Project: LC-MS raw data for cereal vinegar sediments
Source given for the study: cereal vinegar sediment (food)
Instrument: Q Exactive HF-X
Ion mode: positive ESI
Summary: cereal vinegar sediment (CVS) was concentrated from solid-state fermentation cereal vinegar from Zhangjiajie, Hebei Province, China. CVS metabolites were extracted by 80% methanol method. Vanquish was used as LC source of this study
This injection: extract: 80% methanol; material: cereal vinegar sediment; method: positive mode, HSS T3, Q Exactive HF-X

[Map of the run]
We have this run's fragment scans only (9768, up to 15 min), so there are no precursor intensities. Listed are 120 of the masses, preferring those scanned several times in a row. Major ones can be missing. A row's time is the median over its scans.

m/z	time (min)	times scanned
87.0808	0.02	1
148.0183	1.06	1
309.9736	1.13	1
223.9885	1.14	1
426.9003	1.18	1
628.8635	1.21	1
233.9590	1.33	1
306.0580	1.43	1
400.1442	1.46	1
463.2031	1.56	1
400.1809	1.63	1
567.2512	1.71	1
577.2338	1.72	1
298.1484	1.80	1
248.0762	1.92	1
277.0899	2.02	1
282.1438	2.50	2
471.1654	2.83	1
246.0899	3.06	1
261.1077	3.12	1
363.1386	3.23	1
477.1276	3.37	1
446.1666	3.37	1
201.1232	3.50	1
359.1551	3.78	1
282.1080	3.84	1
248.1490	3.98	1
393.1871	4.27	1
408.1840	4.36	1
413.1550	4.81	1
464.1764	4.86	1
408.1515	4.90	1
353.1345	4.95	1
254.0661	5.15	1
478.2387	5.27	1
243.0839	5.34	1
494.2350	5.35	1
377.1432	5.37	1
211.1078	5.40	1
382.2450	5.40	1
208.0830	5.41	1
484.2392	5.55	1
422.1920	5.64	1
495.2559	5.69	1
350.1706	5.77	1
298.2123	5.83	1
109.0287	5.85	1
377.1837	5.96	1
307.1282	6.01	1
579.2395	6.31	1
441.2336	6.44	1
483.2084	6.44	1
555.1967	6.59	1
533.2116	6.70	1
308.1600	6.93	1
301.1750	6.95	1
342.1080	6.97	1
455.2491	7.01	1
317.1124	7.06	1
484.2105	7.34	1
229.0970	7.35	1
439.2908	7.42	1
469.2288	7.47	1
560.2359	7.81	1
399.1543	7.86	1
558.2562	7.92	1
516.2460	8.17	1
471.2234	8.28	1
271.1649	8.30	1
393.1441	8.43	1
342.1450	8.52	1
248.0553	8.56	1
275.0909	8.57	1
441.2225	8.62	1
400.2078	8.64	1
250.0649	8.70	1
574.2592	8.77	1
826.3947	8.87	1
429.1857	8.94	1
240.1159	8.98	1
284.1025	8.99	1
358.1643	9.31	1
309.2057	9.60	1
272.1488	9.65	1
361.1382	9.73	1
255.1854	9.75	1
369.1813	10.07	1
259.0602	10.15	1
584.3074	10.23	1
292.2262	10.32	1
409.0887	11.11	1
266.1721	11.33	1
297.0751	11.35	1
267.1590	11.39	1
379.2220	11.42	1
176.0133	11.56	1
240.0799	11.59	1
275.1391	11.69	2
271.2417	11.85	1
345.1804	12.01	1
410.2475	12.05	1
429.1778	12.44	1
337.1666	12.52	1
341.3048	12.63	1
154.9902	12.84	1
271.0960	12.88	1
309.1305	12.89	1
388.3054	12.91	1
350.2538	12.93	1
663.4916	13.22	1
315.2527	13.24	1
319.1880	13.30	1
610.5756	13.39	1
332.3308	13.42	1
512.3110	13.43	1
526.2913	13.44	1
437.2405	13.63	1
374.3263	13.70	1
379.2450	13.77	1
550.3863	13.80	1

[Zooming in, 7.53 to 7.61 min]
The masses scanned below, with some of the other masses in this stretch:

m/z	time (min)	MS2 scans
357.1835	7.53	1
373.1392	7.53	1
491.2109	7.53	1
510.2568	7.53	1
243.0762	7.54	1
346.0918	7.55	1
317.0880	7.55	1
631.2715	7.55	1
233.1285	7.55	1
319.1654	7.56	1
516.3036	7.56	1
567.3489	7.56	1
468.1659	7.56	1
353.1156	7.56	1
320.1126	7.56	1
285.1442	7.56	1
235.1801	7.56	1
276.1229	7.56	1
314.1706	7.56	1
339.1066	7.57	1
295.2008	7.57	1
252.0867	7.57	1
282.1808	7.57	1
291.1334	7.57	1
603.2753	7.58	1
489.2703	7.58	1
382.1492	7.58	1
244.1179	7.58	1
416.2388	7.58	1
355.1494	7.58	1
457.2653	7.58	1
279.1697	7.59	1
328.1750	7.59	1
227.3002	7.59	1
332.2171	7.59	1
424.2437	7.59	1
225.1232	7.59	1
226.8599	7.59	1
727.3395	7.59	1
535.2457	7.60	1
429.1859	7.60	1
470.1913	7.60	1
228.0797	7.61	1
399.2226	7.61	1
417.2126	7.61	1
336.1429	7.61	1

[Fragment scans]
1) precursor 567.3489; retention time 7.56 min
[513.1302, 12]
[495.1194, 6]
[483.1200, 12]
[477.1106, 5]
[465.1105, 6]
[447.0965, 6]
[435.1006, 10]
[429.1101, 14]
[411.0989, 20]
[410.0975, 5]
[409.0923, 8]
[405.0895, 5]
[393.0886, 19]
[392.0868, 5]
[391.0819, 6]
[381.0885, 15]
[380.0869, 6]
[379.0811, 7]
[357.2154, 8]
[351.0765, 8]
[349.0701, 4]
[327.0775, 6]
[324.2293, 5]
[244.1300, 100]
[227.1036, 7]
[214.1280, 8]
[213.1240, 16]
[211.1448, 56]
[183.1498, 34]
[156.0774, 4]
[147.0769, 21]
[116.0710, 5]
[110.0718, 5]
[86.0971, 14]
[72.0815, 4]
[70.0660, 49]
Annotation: Likely formula C27H46N6O7 ([M+H]+, ion C27H47N6O7+). (p = 1.00)

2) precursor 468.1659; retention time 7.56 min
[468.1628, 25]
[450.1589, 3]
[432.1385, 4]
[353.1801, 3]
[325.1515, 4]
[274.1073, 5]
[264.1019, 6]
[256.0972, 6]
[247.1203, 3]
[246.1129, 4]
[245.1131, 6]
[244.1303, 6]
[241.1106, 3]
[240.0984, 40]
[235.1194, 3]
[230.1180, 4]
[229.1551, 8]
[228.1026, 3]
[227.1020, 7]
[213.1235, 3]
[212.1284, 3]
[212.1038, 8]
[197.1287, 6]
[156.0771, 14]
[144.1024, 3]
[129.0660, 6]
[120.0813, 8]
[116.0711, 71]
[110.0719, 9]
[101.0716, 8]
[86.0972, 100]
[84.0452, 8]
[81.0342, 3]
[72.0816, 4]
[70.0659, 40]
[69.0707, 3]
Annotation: Fragments with one fitting formula: 156.0771 C6H10N3O2+, 116.0711 C5H10NO2+, 110.0719 C5H8N3+, 86.0972 C5H12N+, 70.0659 C4H8N+. Ranked ion formulas (unconfirmed): C26H22N5O4+, score 0.48.

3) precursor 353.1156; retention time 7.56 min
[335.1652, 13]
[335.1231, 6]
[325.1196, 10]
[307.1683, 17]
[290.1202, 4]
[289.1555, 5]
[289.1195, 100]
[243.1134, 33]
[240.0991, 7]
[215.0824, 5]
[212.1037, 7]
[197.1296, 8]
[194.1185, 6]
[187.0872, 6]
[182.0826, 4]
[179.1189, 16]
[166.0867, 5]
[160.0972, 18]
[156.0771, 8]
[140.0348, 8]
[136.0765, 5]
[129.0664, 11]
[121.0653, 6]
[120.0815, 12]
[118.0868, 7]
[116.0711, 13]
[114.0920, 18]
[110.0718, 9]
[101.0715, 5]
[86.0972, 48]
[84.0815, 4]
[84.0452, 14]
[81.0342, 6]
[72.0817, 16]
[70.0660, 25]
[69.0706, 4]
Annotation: Fragments with one fitting formula: 160.0972 C7H14NO3+, 116.0711 C5H10NO2+, 114.0920 C6H12NO+, 86.0972 C5H12N+, 84.0452 C4H6NO+.

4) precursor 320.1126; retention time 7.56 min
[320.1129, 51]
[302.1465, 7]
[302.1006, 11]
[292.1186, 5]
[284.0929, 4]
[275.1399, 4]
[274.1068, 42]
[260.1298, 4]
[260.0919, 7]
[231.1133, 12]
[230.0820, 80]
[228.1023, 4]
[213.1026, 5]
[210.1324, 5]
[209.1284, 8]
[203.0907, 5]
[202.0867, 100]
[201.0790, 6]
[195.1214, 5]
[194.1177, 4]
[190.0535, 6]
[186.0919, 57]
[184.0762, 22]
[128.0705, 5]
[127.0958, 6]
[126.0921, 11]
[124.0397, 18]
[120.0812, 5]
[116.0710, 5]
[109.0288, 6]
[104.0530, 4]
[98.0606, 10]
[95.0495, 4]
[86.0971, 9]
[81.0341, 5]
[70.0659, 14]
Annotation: Best ion formula, uncertain: C16H18NO6+. (p = 0.82)

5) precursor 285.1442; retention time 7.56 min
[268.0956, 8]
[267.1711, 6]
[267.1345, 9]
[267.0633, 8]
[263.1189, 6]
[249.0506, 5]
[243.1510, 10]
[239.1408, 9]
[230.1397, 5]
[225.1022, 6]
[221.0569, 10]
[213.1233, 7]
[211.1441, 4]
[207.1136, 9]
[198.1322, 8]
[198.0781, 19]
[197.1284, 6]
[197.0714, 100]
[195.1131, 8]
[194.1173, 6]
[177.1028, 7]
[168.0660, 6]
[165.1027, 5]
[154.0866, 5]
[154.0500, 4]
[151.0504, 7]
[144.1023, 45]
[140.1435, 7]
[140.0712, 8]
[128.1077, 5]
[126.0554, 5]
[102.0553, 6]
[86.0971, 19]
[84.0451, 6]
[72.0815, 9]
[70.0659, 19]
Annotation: Assigned product ions: 197.0714 C12H9N2O+, 144.1023 C7H14NO2+, 70.0659 C4H8N+. Best ion formula, uncertain: C13H21N2O5+. (p = 0.72)

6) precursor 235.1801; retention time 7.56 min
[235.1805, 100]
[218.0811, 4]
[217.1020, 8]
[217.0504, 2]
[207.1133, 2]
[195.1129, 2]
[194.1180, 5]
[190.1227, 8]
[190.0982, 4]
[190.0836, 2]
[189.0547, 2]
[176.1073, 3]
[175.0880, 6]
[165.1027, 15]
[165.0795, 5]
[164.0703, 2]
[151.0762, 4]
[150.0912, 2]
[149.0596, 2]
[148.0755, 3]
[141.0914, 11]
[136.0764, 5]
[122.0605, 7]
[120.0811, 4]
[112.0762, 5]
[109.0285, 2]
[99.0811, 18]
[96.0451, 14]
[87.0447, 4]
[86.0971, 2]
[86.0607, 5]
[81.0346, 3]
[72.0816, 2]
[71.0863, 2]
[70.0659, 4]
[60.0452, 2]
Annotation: Mass differences fit C2H7N to 190.1227, C3H9N to 176.1073. Fragments with one fitting formula: 165.1027 C9H13N2O+, 122.0605 C7H8NO+, 99.0811 C6H11O+, 96.0451 C5H6NO+, 86.0607 C4H8NO+. Ranked ion formulas (unconfirmed): C14H23N2O+, score 0.30.

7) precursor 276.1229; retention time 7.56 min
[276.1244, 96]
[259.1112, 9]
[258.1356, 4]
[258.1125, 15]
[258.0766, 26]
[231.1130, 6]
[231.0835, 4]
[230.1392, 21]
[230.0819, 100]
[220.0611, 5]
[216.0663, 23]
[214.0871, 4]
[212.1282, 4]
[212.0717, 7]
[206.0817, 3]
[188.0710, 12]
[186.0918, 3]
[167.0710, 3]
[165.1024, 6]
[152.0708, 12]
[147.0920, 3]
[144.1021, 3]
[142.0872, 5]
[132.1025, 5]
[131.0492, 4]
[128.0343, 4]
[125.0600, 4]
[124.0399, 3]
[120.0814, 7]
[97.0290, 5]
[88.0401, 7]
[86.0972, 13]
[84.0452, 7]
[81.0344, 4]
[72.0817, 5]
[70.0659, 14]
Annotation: Ion formula C15H18NO4+; adduct and structure open. (p = 1.00)

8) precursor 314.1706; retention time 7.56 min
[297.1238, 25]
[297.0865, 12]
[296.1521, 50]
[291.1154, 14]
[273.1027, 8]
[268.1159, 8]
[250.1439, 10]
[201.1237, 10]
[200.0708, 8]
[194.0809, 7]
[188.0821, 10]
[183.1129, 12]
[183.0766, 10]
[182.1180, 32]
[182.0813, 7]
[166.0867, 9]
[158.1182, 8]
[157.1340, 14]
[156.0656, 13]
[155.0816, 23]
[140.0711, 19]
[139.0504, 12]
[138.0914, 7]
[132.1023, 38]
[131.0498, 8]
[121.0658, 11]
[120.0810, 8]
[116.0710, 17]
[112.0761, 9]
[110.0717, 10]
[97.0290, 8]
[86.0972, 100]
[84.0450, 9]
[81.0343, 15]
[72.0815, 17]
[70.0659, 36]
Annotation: Fragment formulas: 132.1023 C6H14NO2+, 86.0972 C5H12N+. Likely formula C14H23N3O5 ([M+H]+, ion C14H24N3O5+). (p = 0.82)

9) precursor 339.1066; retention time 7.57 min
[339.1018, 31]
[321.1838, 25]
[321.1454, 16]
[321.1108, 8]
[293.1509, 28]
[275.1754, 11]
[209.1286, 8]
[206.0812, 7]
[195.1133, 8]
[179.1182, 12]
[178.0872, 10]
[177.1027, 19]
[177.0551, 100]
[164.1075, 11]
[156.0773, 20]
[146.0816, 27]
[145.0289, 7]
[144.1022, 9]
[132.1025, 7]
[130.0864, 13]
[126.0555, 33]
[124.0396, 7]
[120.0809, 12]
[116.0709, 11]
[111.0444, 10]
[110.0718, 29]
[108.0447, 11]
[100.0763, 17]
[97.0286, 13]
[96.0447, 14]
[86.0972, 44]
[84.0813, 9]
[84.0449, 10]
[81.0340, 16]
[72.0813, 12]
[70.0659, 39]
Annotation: Mass differences fit C6H10O5 to 177.0551. Fragments with one fitting formula: 146.0816 C6H12NO3+, 126.0555 C6H8NO2+, 110.0718 C5H8N3+, 86.0972 C5H12N+, 70.0659 C4H8N+.

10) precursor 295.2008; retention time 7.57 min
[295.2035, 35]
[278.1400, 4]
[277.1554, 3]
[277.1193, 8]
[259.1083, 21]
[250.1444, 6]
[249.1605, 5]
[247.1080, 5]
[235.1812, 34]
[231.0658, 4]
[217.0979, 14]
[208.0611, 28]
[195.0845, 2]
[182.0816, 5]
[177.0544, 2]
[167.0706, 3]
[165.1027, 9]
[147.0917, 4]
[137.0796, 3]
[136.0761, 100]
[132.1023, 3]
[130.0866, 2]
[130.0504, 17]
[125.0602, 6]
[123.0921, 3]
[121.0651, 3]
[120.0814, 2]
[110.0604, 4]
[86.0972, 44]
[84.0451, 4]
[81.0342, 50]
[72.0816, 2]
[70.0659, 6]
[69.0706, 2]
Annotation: Mass differences fit C2H4O2 to 235.1812. Fragments with one fitting formula: 165.1027 C9H13N2O+, 136.0761 C8H10NO+, 130.0504 C5H8NO3+, 86.0972 C5H12N+, 81.0342 C5H5O+. Ranked ion formulas (unconfirmed): C16H27N2O3+, score 0.20.

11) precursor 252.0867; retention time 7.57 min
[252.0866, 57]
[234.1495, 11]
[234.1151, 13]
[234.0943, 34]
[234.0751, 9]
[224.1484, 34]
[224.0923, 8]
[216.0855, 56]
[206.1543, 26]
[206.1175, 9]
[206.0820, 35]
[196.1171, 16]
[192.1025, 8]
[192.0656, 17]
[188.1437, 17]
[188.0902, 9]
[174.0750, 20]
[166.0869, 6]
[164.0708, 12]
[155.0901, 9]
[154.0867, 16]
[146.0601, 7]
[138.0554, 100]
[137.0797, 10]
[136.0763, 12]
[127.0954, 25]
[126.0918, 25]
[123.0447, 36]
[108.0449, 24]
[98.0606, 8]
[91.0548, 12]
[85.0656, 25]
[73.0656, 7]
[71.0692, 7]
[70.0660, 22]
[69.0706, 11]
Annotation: Mass differences fit CH2O2 to 206.0820, C2H4O2 to 192.0656, C5H7NO3 to 123.0447. Fragments: 206.0820 C11H12NO3+, 138.0554 C7H8NO2+, 123.0447 C7H7O2+. Best ion formula, uncertain: C12H14NO5+. (p = 0.79)

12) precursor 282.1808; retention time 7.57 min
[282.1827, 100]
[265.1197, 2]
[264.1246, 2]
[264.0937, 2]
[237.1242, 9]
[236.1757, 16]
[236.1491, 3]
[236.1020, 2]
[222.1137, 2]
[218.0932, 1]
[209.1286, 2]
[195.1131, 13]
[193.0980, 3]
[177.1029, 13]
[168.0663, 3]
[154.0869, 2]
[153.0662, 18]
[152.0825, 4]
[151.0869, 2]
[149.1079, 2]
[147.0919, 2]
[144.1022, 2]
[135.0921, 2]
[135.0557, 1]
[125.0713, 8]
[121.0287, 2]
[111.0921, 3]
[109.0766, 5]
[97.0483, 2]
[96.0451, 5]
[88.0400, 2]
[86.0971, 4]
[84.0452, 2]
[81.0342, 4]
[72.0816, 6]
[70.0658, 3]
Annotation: Mass differences fit C2H7N to 237.1242, CH2O2 to 236.1757. Likely formula C14H23N3O3 ([M+H]+, ion C14H24N3O3+). (p = 0.84)

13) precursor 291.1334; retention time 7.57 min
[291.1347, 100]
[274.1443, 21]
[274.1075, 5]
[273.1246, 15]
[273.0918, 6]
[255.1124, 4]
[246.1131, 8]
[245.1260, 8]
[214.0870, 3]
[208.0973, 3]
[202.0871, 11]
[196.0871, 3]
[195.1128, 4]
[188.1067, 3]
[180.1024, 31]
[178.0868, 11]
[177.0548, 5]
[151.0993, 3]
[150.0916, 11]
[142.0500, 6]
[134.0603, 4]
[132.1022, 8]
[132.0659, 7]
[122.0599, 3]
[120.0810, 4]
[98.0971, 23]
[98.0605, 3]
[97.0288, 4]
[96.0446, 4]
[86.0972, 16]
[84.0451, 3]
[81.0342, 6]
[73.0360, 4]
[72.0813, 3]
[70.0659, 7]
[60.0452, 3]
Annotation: Ion formula C15H19N2O4+; adduct and structure open. (p = 0.98)

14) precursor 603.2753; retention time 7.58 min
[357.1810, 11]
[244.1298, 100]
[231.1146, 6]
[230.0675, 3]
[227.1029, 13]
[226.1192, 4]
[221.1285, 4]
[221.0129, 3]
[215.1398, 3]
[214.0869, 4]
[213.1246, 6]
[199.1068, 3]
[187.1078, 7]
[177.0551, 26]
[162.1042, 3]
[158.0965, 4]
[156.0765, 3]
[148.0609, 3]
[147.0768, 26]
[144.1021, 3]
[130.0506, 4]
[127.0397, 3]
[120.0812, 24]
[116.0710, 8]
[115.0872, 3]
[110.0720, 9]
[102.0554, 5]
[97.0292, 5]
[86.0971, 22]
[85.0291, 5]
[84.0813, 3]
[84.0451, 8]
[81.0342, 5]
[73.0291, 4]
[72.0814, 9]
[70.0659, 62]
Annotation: Fragments with one fitting formula: 147.0768 C5H11N2O3+, 120.0812 C8H10N+, 86.0971 C5H12N+, 72.0814 C4H10N+, 70.0659 C4H8N+.

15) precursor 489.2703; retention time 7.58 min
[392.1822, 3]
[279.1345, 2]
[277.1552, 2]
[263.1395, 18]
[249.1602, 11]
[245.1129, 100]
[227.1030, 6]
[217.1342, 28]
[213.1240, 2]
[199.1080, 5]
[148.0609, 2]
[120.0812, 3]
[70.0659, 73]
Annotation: Best ion formula, uncertain: C25H37N4O6+. The call may need more than this one scan. (p = 0.66).
Possible structures for C25H36N4O6 [M+H]+ (probability): CC(C)CC(N)C(=O)N1CCCC1C(=O)NC(Cc1ccc(O)cc1)C(=O)N1CCCC1C(=O)O (0.23); CCC(C)C(N)C(=O)N1CCCC1C(=O)NC(Cc1ccc(O)cc1)C(=O)N1CCCC1C(=O)O (in silico) (0.03); none of these (0.74)

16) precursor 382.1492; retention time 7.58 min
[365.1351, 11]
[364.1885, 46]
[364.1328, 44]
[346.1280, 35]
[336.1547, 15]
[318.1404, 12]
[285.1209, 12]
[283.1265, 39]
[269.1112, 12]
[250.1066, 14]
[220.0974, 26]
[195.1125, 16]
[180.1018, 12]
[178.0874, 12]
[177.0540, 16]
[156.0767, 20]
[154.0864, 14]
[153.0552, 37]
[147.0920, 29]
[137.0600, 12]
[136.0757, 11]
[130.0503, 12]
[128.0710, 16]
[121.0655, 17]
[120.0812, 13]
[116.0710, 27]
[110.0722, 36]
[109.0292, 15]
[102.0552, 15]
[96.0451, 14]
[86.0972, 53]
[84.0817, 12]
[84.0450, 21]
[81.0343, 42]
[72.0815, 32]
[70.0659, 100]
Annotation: Mass differences fit C6H10O5 to 220.0974. Fragments with one fitting formula: 153.0552 C8H9O3+, 110.0722 C5H8N3+, 86.0972 C5H12N+, 81.0343 C5H5O+, 70.0659 C4H8N+.

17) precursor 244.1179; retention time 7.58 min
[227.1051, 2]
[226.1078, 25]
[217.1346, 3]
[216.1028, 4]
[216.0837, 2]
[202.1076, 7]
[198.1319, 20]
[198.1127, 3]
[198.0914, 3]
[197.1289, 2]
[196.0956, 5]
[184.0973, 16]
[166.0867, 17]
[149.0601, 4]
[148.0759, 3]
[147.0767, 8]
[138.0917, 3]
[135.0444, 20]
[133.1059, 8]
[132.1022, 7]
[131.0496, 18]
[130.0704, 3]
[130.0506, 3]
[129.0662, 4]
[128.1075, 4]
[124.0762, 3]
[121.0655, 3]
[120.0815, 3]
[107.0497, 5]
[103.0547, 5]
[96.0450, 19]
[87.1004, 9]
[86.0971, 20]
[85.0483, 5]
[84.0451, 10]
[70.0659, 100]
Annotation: Likely formula C11H17NO5 ([M+H]+, ion C11H18NO5+). (p = 0.82)

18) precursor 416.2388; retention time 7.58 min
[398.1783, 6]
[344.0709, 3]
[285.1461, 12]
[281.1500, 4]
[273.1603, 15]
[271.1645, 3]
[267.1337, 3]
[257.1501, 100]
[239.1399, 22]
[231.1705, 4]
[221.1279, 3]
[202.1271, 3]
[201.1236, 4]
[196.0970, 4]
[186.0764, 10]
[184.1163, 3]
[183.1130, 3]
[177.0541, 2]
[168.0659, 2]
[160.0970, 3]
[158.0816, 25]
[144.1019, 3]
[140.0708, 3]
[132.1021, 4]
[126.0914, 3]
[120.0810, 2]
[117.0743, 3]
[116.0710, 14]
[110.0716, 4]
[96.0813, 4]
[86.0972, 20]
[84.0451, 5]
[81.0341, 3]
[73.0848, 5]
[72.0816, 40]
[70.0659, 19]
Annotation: Likely formula C19H33N3O7 ([M+H]+, ion C19H34N3O7+). (p = 0.97)

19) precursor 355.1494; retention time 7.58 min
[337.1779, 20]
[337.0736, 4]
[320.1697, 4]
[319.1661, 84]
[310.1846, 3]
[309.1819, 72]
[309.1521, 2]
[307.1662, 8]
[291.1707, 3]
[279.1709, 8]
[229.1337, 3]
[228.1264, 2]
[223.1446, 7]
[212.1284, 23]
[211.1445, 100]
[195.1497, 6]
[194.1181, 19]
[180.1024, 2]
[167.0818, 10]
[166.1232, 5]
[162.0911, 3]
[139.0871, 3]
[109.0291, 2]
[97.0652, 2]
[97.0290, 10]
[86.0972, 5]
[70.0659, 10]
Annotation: Best ion formula, uncertain: C16H23N2O7+. This ion alone may not settle the call.

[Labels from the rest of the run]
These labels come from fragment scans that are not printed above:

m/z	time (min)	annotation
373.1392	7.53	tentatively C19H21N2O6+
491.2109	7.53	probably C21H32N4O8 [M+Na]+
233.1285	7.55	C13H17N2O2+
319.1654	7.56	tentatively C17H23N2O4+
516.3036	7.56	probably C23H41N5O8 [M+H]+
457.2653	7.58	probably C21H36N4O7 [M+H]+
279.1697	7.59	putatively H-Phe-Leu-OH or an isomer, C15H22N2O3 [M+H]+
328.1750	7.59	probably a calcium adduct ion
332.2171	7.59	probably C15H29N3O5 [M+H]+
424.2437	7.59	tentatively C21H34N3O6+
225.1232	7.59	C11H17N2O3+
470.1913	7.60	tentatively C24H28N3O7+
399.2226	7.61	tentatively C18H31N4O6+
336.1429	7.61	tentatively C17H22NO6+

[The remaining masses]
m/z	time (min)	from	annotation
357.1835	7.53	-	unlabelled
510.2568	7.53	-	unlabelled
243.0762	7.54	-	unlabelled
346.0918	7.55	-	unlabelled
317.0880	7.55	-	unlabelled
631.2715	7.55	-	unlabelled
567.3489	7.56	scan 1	probably C27H46N6O7 [M+H]+
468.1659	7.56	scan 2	unlabelled
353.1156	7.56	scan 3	unlabelled
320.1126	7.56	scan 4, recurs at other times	tentatively C16H18NO6+ (perhaps background, or a peak's tail)
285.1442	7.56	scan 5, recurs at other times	tentatively C13H21N2O5+ (perhaps background, or a peak's tail)
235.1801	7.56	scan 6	unlabelled
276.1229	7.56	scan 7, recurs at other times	C15H18NO4+ (perhaps background, or a peak's tail)
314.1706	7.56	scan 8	probably C14H23N3O5 [M+H]+
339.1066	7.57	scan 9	unlabelled
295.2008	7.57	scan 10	unlabelled
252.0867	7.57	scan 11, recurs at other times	tentatively C12H14NO5+ (perhaps background, or a peak's tail)
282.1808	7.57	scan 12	probably C14H23N3O3 [M+H]+
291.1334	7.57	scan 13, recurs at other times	C15H19N2O4+ (perhaps background, or a peak's tail)
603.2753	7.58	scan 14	unlabelled
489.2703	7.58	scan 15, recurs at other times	tentatively C25H37N4O6+ (perhaps background, or a peak's tail)
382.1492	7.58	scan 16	unlabelled
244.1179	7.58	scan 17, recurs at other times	probably C11H17NO5 [M+H]+ (perhaps background, or a peak's tail)
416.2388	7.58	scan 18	probably C19H33N3O7 [M+H]+
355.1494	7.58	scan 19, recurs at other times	tentatively C16H23N2O7+ (perhaps background, or a peak's tail)
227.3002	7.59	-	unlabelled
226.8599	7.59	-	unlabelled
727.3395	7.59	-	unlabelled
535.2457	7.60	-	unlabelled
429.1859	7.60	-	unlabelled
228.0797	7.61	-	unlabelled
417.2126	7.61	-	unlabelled